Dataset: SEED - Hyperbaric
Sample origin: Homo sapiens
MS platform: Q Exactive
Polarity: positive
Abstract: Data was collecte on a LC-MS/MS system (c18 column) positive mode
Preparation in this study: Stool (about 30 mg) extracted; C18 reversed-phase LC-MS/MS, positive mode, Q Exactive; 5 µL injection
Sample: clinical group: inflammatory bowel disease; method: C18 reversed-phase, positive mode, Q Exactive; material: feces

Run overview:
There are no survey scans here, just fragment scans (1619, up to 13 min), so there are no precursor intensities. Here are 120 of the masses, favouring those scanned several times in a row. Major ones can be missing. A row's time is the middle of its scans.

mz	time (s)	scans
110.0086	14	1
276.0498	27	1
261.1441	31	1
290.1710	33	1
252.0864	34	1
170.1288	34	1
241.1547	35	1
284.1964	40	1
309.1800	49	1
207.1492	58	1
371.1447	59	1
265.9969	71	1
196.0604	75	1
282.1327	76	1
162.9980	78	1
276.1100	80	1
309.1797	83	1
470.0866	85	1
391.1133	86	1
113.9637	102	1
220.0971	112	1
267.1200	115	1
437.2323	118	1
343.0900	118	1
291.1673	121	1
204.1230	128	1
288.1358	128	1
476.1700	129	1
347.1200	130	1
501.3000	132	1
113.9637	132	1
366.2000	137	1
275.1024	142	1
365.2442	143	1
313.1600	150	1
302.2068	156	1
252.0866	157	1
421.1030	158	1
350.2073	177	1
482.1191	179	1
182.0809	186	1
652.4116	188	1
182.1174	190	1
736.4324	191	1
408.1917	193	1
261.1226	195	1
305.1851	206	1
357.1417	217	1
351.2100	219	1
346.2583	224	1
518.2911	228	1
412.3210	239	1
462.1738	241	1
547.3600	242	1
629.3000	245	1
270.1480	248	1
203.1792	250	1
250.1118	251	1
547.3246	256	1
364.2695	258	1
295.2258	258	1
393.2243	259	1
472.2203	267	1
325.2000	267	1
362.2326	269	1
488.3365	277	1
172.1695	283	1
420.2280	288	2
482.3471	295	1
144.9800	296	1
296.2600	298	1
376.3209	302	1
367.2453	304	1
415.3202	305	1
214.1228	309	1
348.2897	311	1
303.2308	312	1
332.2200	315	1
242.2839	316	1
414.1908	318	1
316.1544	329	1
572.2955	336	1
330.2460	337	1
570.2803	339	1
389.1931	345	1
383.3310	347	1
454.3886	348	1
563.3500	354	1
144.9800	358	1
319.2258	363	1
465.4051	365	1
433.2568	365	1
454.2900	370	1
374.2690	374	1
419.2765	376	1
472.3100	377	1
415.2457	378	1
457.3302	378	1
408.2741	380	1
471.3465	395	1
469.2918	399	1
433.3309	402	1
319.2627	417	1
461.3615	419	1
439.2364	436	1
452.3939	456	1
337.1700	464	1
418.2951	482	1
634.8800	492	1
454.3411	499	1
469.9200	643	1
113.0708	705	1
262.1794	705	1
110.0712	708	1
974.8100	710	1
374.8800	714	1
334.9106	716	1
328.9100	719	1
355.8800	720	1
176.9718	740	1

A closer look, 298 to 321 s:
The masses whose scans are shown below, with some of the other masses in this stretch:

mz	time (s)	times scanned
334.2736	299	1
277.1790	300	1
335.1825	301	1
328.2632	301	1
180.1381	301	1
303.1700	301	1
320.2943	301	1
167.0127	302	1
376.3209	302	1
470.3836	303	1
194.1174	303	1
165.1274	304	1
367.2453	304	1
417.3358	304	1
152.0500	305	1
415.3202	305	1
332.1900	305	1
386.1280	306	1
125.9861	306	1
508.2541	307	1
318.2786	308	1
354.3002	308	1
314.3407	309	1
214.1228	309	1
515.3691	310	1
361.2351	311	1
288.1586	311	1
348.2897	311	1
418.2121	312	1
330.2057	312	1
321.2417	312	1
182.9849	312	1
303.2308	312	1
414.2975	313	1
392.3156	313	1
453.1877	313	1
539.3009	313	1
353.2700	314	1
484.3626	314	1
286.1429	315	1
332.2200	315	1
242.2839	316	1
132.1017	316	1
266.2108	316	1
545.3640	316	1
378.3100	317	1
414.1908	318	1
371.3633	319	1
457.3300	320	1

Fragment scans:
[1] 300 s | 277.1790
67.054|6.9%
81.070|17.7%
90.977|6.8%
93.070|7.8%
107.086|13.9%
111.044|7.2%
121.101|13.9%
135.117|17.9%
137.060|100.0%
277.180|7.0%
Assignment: Tentative composition C17H25O3+. A better scan would help confirm this. Confidence 0.84.
Peaks:
- 67.054: C5H7+
- 81.070: C6H9+
- 93.070: C7H9+
- 107.086: C8H11+
- 111.044: C6H7O2+
- 121.101: C9H13+
- 135.117: C10H15+
- 137.060: C8H9O2+
- 277.180: precursor

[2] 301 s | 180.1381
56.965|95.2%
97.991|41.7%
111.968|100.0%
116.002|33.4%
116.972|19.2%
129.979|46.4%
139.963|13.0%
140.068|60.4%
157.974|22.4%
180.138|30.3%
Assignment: Tentative composition C11H18NO+. This spectrum alone may not be enough to confirm it. Some main peaks are unassigned, so the spectrum may be mixed.

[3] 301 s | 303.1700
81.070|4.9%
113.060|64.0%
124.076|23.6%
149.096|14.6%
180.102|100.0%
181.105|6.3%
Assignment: Tentative composition C17H23N2O3+. This spectrum alone may not be enough to confirm it. Confidence 0.64.
Candidates for C17H22N2O3 [M+H]+, with the chance of each:
- CCC1=C(C)C(=O)NC1=Cc1[nH]c(C)c(CCC(=O)O)c1C, p=11%
- not listed, p=89%
Peaks:
- 81.070: C6H9+
- 113.060: C6H9O2+
- 124.076: C7H10NO+
- 149.096: C10H13O+
- 180.102: C10H14NO2+

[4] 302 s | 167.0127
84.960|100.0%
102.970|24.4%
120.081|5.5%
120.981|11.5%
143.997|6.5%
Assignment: Likely inorganic or metal-containing ion. Confidence 0.80.

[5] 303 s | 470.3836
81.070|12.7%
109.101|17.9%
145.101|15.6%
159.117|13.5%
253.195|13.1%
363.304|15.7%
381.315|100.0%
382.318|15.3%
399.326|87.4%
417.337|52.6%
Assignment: C27H52NO5+; most likely C27H48O5 as [M+NH4]+. No structure assigned. Confidence 0.99. Class: Steroids and steroid derivatives.
Candidates for C27H48O5 [M+NH4]+, with the chance of each:
- 5beta-Bufol, CC(CCCC(C)(O)CO)C1CCC2C3C(O)CC4CC(O)CCC4(C)C3CC(O)C12C, p=14%
- 5b-Cholestane-3a,7a,12a,24,25-pentol, CC(CCC(O)C(C)(C)O)C1CCC2C3C(O)CC4CC(O)CCC4(C)C3CC(O)C12C, p=8%
- 5b-Cholestane-3a,7a,12a,23R,25-pentol, CC(CC(O)CC(C)(C)O)C1CCC2C3C(O)CC4CC(O)CCC4(C)C3CC(O)C12C, p=5%
- 5beta-cholestane-3alpha,7alpha,12alpha,24,26-pentol, CC(CO)C(O)CCC(C)C1CCC2C3C(O)CC4CC(O)CCC4(C)C3CC(O)C12C, p=4%
- not listed, p=69%
Peaks:
- 81.070: C6H9+
- 109.101: C8H13+
- 145.101: C11H13+
- 159.117: C12H15+
- 253.195: C19H25+
- 381.315: C27H41O+
- 399.326: C27H43O2+
- 417.337: C27H45O3+ (loss of 2 H2O + NH3)

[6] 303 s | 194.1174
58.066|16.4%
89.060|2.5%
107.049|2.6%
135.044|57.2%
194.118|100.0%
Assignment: [M]+ of C11H16NO2; best candidate, uncertain: (4-carboxyphenyl)methyl-trimethylazanium, C[N+](C)(C)Cc1ccc(C(=O)O)cc1. Confidence 0.58.
Candidates for C11H16NO2 [M]+, with the chance of each:
- (4-carboxyphenyl)methyl-trimethylazanium, C[N+](C)(C)Cc1ccc(C(=O)O)cc1, p=58%
- (3-carboxyphenyl)methyl-trimethylazanium, C[N+](C)(C)Cc1cccc(C(=O)O)c1, p=6%
- not listed, p=36%
Peaks:
- 58.066: C3H8N+
- 107.049: C7H7O+ (loss of C4H9NO)
- 135.044: C8H7O2+ (loss of C3H9N)
- 194.118: precursor

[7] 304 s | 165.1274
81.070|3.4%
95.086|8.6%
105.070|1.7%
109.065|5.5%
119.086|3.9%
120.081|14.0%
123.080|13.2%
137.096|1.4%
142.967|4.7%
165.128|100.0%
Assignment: Neutral losses: C2H4 to 137.096, C3H6 to 123.080, C2H6O to 119.086, C4H8 to 109.065. By mass alone: 137.096 C9H13O+, 123.080 C8H11O+, 120.081 C8H10N+, 119.086 C9H11+, 109.065 C7H9O+, 105.070 C8H9+, 95.086 C7H11+, 81.070 C6H9+. Commonly read as 120.081 (phenylalanine immonium), though other structures fit. No formula scored well. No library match.

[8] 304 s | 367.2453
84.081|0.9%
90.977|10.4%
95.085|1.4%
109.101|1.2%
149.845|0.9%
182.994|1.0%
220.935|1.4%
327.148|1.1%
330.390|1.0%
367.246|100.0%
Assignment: Tentative composition C19H36NaO5+. Another ion of the same compound would help confirm this.

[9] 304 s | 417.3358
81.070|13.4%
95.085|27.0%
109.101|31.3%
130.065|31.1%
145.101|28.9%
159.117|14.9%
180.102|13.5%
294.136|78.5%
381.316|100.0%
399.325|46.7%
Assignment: Comes out with scan 5, and together they fit one molecule, C27H48O5, as [M+NH4]+ there and [M+H-2H2O]+ here. So this ion is probably C27H45O3+.
Candidates for C27H44O3 [M+H]+, with the chance of each:
- Secalciferol, C=C1CCC(O)CC1=CC=C1CCCC2(C)C1CCC2C(C)CCC(O)C(C)(C)O, p=25%
- Calcitriol, C=C1C(=CC=C2CCCC3(C)C2CCC3C(C)CCCC(C)(C)O)CC(O)CC1O, p=23%
- epoxy-7alpha-hydroxycholesterol, CC(CCC1OC1(C)C)C1CCC2C3C(O)C=C4CC(O)CCC4(C)C3CCC12C, p=18%
- Tacalcitol, C=C1C(=CC=C2CCCC3(C)C2CCC3C(C)CCC(O)C(C)C)CC(O)CC1O, p=13%
- not listed, p=21%
Peaks:
- 81.070: C6H9+
- 95.085: C7H11+
- 109.101: C8H13+
- 145.101: C11H13+
- 159.117: C12H15+
- 381.316: C27H41O+ (loss of 2 H2O)
- 399.325: C27H43O2+ (loss of H2O)

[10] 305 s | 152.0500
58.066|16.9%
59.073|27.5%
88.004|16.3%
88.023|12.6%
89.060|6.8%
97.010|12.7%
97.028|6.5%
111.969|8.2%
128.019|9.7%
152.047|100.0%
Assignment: By mass alone: 89.060 C4H9O2+, 58.066 C3H8N+. Commonly read as 89.060 (polyethylene glycol unit), though other structures fit. No formula scored well. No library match.

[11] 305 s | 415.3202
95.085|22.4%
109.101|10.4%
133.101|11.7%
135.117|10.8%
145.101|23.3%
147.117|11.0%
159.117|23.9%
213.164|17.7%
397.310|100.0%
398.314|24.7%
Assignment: Ion formula C27H43O3+; adduct and structure open. Confidence 1.00. Class: Steroids and steroid derivatives.
Peaks:
- 95.085: C7H11+
- 109.101: C8H13+
- 133.101: C10H13+
- 135.117: C10H15+
- 145.101: C11H13+
- 147.117: C11H15+
- 159.117: C12H15+
- 213.164: C16H21+
- 397.310: C27H41O2+ (loss of H2O)

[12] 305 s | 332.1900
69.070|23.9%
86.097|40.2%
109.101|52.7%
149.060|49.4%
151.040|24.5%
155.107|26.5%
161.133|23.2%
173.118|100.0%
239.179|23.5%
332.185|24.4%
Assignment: By mass alone: 173.118 C9H17O3+, 161.133 C12H17+, 155.107 C9H15O2+, 109.101 C8H13+, 86.097 C5H12N+, 69.070 C5H9+. Commonly read as 86.097 (leucine or isoleucine immonium), though other structures fit. Tentative formulas, best first: C16H30NO4S+, score 0.12. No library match.

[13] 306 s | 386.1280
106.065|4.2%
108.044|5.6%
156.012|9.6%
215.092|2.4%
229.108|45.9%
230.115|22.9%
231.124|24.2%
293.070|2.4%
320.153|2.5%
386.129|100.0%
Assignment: Level 3: related to the [M+H]+ ion of Sulfapyrazole, Cc1cc(NS(=O)(=O)c2ccc(N)cc2)n(-c2ccccc2)n1, with +C2H3NO (+57.0215 Da). Likely C18H19N5O3S, observed as [M+H]+. Treat the relationship as a lead only.
Peaks:
- 106.065: C7H8N+
- 108.044: C6H6NO+
- 156.012: C6H6NO2S+
- 215.092: C11H11N4O+
- 229.108: C12H13N4O+
- 230.115: C12H14N4O+•
- 231.124: C12H15N4O+
- 293.070: C12H13N4O3S+ (loss of C6H7N)
- 386.129: precursor

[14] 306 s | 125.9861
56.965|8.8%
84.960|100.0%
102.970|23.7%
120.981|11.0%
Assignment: Reads as calcium adduct ion (CaC3H4NO2+). Confidence 0.65.

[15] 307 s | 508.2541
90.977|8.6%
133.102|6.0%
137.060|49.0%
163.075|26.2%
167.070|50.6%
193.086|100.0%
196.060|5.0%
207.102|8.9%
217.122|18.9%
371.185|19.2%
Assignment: [M+NH4]+ of C26H34O9; best candidate, uncertain: COc1cc(CCC(CC(CCc2cc(OC)c(O)c(OC)c2)OC(C)=O)OC(C)=O)ccc1O. Confidence 0.53. Class: Diarylheptanoids.
Candidates for C26H34O9 [M+NH4]+, with the chance of each:
- COc1cc(CCC(CC(CCc2cc(OC)c(O)c(OC)c2)OC(C)=O)OC(C)=O)ccc1O, p=53%
- not listed, p=47%
Peaks:
- 133.102: C10H13+
- 137.060: C8H9O2+
- 163.075: C10H11O2+
- 167.070: C9H11O3+
- 193.086: C11H13O3+
- 196.060: C9H10NO4+
- 207.102: C12H15O3+
- 217.122: C14H17O2+
- 371.185: C22H27O5+

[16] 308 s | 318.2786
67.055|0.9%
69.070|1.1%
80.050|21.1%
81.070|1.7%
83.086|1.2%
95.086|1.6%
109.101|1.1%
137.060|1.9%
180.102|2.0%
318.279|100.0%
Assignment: Ion formula C21H36NO+; adduct and structure open. Confidence 1.00.
Peaks:
- 67.055: C5H7+
- 69.070: C5H9+
- 80.050: C5H6N+
- 81.070: C6H9+
- 83.086: C6H11+
- 95.086: C7H11+
- 109.101: C8H13+
- 318.279: precursor

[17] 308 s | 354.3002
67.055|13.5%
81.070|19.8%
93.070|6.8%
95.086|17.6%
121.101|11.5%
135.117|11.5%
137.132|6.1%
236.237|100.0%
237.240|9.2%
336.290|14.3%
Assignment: C21H40NO3+; most likely C21H39NO3 as [M+H]+. No structure assigned. Confidence 0.90.
Peaks:
- 67.055: C5H7+
- 81.070: C6H9+
- 93.070: C7H9+
- 95.086: C7H11+
- 121.101: C9H13+
- 135.117: C10H15+
- 137.132: C10H17+
- 236.237: C16H30N+
- 336.290: C21H38NO2+ (loss of H2O)

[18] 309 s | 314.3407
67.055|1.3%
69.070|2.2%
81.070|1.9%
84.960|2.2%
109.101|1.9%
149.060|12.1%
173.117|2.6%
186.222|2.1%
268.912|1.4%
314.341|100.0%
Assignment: By mass alone: 109.101 C8H13+, 81.070 C6H9+, 69.070 C5H9+, 67.055 C5H7+. No formula scored well. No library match.

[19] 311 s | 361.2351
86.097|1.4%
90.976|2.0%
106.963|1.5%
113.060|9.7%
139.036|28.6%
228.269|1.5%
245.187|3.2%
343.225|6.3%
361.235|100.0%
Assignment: C20H34NaO4+; most likely C20H34O4 as [M+Na]+. No structure assigned. Confidence 0.95.
Peaks:
- 113.060: C6H9O2+
- 139.036: C5H8NaO3+
- 245.187: C15H26NaO+
- 343.225: C20H32NaO3+ (loss of H2O)
- 361.235: precursor

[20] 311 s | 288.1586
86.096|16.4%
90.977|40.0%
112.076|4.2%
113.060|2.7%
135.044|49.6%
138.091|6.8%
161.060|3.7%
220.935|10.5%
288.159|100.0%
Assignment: Likely Piperanine, O=C(C=CCCc1ccc2c(c1)OCO2)N1CCCCC1 (C17H21NO3, [M+H]+). Confidence 0.86. Class: Benzodioxoles.
Candidates for C17H21NO3 [M+H]+, with the chance of each:
- Piperanine, O=C(C=CCCc1ccc2c(c1)OCO2)N1CCCCC1, p=86%
- not listed, p=14%
Peaks:
- 86.096: C5H12N+
- 112.076: C6H10NO+
- 113.060: C6H9O2+
- 135.044: C8H7O2+ methylenedioxybenzyl or methoxybenzoyl
- 138.091: C8H12NO+
- 161.060: C10H9O2+
- 288.159: precursor

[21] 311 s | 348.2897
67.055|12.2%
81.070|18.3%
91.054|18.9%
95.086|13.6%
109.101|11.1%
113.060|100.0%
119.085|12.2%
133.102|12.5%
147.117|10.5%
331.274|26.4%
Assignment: Ion formula C22H38NO2+; adduct and structure open. Confidence 1.00.
Peaks:
- 67.055: C5H7+
- 81.070: C6H9+
- 91.054: C7H7+
- 95.086: C7H11+
- 109.101: C8H13+
- 113.060: C6H9O2+
- 119.085: C9H11+
- 133.102: C10H13+
- 147.117: C11H15+

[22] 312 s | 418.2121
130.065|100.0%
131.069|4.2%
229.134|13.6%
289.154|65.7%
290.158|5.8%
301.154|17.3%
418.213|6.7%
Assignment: C25H28N3O3+; most likely C25H27N3O3 as [M+H]+. No structure assigned. Confidence 0.89.
Peaks:
- 130.065: C9H8N+
- 229.134: C14H17N2O+
- 289.154: C16H21N2O3+
- 301.154: C17H21N2O3+
- 418.213: precursor

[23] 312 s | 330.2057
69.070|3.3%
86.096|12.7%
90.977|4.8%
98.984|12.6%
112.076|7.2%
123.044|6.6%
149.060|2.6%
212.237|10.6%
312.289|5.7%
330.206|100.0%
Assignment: C20H28NO3+; most likely C20H27NO3 as [M+H]+. No structure assigned. Confidence 0.77.
Candidates for C20H27NO3 [M+H]+, with the chance of each:
- O=C(C=CCCCCC=Cc1ccc(O)c(O)c1)N1CCCCC1 (in silico), p=15%
- Pipertipine, O=C(CCCCCC=Cc1ccc2c(c1)OCO2)N1CCCCC1, p=3%
- not listed, p=82%
Peaks:
- 69.070: C5H9+
- 86.096: C5H12N+
- 112.076: C6H10NO+
- 123.044: C7H7O2+
- 149.060: C9H9O2+
- 330.206: precursor

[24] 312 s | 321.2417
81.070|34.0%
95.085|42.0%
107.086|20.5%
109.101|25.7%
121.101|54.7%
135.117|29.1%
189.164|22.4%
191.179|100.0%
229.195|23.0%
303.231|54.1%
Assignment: C20H33O3+; most likely C20H32O3 as [M+H]+. No structure assigned. Confidence 0.84.
Peaks:
- 81.070: C6H9+
- 95.085: C7H11+
- 107.086: C8H11+
- 109.101: C8H13+
- 121.101: C9H13+
- 135.117: C10H15+
- 189.164: C14H21+
- 191.179: C14H23+
- 229.195: C17H25+ (loss of C3H8O3)
- 303.231: C20H31O2+ (loss of H2O)

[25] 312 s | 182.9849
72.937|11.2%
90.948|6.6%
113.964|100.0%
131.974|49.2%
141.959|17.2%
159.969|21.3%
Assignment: Likely inorganic or metal-containing ion. Confidence 0.80.

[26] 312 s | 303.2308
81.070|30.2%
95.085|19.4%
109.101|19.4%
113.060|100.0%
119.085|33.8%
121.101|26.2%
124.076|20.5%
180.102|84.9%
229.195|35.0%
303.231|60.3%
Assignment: Elutes with scan 24, and together they fit one molecule, C20H32O3, as [M+H]+ there and [M+H-H2O]+ here. The ion is then C20H31O2+.
Peaks:
- 81.070: C6H9+
- 95.085: C7H11+
- 109.101: C8H13+
- 113.060: C6H9O2+
- 119.085: C9H11+
- 121.101: C9H13+
- 229.195: C17H25+ (loss of C3H6O2)
- 303.231: precursor

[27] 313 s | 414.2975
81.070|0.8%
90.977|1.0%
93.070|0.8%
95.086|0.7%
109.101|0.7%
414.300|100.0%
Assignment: Ion formula C24H41NNaO3+; adduct and structure open. Confidence 0.90. Class: Steroids and steroid derivatives. Another ion of the same compound would help confirm this.
Peaks:
- 81.070: C6H9+
- 93.070: C7H9+
- 95.086: C7H11+
- 109.101: C8H13+
- 414.300: precursor

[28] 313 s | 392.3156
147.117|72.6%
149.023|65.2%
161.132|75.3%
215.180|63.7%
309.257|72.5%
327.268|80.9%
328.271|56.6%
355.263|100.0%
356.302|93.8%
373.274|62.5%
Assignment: Ion formula C24H42NO3+; adduct and structure open. Confidence 0.97. Class: Steroids and steroid derivatives.
Peaks:
- 147.117: C11H15+
- 149.023: C8H5O3+
- 161.132: C12H17+
- 215.180: C16H23+
- 309.257: C23H33+
- 327.268: C23H35O+

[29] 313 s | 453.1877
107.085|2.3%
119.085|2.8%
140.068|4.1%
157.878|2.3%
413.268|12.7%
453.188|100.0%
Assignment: By mass alone: 119.085 C9H11+, 107.085 C8H11+. No formula scored well. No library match.

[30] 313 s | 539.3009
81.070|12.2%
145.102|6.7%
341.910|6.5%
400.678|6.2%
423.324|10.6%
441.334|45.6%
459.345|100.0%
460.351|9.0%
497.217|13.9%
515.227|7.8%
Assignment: C27H48NaO7S+; most likely C27H48O7S as [M+Na]+. No structure assigned. Confidence 0.93. Class: Steroids and steroid derivatives.
Peaks:
- 81.070: C6H9+
- 145.102: C11H13+
- 441.334: C27H46NaO3+ (loss of H2O4S)
- 459.345: C27H48NaO4+ (loss of SO3)

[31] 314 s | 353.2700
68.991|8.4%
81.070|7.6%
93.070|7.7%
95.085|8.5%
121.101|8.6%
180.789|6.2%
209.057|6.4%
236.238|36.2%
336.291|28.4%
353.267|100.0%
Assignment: By mass alone: 121.101 C9H13+, 95.085 C7H11+, 93.070 C7H9+, 81.070 C6H9+. No formula scored well. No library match.

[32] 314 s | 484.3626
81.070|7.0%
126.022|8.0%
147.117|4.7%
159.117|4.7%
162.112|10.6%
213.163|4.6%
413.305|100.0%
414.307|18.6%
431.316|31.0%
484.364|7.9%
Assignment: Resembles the [M+NH4]+ spectrum of trihydroxycholestanoic acid (CC(CCCC(C)C1CCC2C3C(O)CC4CC(O)CCC4(C)C3CC(O)C12C)C(=O)O, m/z 468.3684); the precursor differs by +O. So [M+NH4]+ of C27H46O6. Most simply an extra oxygen (hydroxylated or oxidized form), position undetermined. The formula is firmer than the structure.
Peaks:
- 81.070: C6H9+
- 147.117: C11H15+
- 159.117: C12H15+
- 213.163: C16H21+
- 413.305: C27H41O3+
- 431.316: C27H43O4+ (loss of 2 H2O + NH3)
- 484.364: precursor

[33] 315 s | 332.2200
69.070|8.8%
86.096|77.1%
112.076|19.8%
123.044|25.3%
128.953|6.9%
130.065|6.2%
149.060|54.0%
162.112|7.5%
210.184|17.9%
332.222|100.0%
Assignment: Ion formula C20H30NO3+; adduct and structure open. Confidence 1.00.
Peaks:
- 69.070: C5H9+
- 86.096: C5H12N+
- 112.076: C6H10NO+
- 123.044: C7H7O2+
- 130.065: C9H8N+
- 149.060: C9H9O2+
- 162.112: C7H16NO3+
- 210.184: C13H24NO+
- 332.222: precursor

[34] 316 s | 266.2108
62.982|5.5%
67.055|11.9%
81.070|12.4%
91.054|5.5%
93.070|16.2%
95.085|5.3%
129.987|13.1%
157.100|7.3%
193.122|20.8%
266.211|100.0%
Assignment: C16H28NO2+; most likely C16H27NO2 as [M+H]+. No structure assigned. Confidence 0.74.
Peaks:
- 67.055: C5H7+
- 81.070: C6H9+
- 91.054: C7H7+
- 93.070: C7H9+
- 95.085: C7H11+
- 193.122: C12H17O2+ (loss of C4H11N)
- 266.211: precursor

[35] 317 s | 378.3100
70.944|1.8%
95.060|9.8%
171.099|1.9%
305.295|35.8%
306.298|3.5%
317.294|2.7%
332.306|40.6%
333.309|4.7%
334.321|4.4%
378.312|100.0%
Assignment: C22H40N3O2+; most likely C22H39N3O2 as [M+H]+. No structure assigned. Confidence 0.95. Class: Carboxylic acids and derivatives.
Candidates for C22H39N3O2 [M+H]+, with the chance of each:
- CCCCCCCCCCCCCCCC1NC(C(=O)O)Cc2[nH]cnc21 (in silico), p=19%
- not listed, p=81%
Peaks:
- 95.060: C5H7N2+
- 305.295: C20H37N2+ (loss of C2H3NO2)
- 317.294: C21H37N2+ (loss of CH3NO2)
- 332.306: C21H38N3+ (loss of CH2O2)
- 334.321: C21H40N3+ (loss of CO2)
- 378.312: precursor

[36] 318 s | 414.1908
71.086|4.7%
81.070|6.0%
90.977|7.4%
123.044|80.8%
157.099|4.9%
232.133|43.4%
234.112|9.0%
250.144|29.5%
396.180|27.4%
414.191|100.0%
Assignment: Tentative composition C23H28NO6+. Confidence 0.86.
Peaks:
- 71.086: C5H11+
- 81.070: C6H9+
- 123.044: C7H7O2+
- 232.133: C14H18NO2+
- 234.112: C13H16NO3+
- 250.144: C14H20NO3+
- 396.180: C23H26NO5+ (loss of H2O)
- 414.191: precursor

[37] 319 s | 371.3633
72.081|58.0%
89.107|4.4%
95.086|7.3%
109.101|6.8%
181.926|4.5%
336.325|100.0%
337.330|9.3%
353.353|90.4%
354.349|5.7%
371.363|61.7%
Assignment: C22H47N2O2+; most likely C22H46N2O2 as [M+H]+. No structure assigned. Confidence 0.98. Class: Fatty Acyls.
Candidates for C22H46N2O2 [M+H]+, with the chance of each:
- CCCCCCC(O)CCCCCCCCCCC(=O)NCCCCN (in silico), p=12%
- CCCCCCCCC(O)CCCCCCCCC(=O)NCCCCN (in silico), p=4%
- CCCCCCCCCC(O)CCCCCCCC(=O)NCCCCN (in silico), p=3%
- not listed, p=81%
Peaks:
- 72.081: C4H10N+
- 89.107: C4H13N2+
- 95.086: C7H11+
- 109.101: C8H13+
- 336.325: C22H42NO+ (loss of H2O + NH3)
- 353.353: C22H45N2O+ (loss of H2O)
- 371.363: precursor

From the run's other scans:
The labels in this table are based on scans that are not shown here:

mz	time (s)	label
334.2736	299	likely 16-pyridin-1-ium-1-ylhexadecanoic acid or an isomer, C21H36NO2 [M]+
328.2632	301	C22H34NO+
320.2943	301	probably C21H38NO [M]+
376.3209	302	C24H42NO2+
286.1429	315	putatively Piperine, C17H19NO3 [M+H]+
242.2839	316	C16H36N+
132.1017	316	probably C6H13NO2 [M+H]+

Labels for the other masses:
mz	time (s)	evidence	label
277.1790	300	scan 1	tentatively C17H25O3+
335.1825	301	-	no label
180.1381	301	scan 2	tentatively C11H18NO+ (the spectrum may be mixed)
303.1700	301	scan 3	tentatively C17H23N2O3+
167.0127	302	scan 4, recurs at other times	probably an inorganic or metal-containing ion (perhaps background, or a peak's tail)
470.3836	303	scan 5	probably C27H48O5 [M+NH4]+
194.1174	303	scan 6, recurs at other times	tentatively (4-carboxyphenyl)methyl-trimethylazanium, C11H16NO2 [M]+, usually a lab contaminant (perhaps background, or a peak's tail)
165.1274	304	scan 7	no label
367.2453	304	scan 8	tentatively C19H36NaO5+
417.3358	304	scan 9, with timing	probably [M+H-2H2O]+ of the molecule that gives 470.3836 (C27H48O5)
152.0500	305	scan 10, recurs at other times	no label (perhaps background, or a peak's tail)
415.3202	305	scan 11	C27H43O3+
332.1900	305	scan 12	no label
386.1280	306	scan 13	probably C18H19N5O3S [M+H]+
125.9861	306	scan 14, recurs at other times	probably a calcium adduct ion (perhaps background, or a peak's tail)
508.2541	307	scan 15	tentatively COc1cc(CCC(CC(CCc2cc(OC)c(O)c(OC)c2)OC(C)=O)OC(C)=O)ccc1O, C26H34O9 [M+NH4]+
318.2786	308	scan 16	C21H36NO+
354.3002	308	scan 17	probably C21H39NO3 [M+H]+
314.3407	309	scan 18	no label
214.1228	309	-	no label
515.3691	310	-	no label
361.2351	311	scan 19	probably C20H34O4 [M+Na]+
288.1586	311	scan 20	likely Piperanine, C17H21NO3 [M+H]+
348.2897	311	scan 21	C22H38NO2+
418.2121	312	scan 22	probably C25H27N3O3 [M+H]+
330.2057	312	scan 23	probably C20H27NO3 [M+H]+
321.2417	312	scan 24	probably C20H32O3 [M+H]+
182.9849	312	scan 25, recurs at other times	probably an inorganic or metal-containing ion (perhaps background, or a peak's tail)
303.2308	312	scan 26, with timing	probably [M+H-H2O]+ of the molecule that gives 321.2417 (C20H32O3)
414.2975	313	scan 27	probably C24H41NNaO3+
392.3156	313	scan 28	C24H42NO3+
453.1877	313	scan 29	no label
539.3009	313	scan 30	probably C27H48O7S [M+Na]+
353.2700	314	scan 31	no label
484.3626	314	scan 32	probably C27H46O6 [M+NH4]+
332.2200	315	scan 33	C20H30NO3+
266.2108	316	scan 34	probably C16H27NO2 [M+H]+
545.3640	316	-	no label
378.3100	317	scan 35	probably C22H39N3O2 [M+H]+
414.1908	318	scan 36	tentatively C23H28NO6+
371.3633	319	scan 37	probably C22H46N2O2 [M+H]+
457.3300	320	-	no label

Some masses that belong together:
- At 303 s, 2 masses probably come from one molecule, C27H48O5: 470.3836 [M+NH4]+ and 417.3358 [M+H-2H2O]+.
- At 312 s, 2 masses probably come from one molecule, C20H32O3: 321.2417 [M+H]+ and 303.2308 [M+H-H2O]+.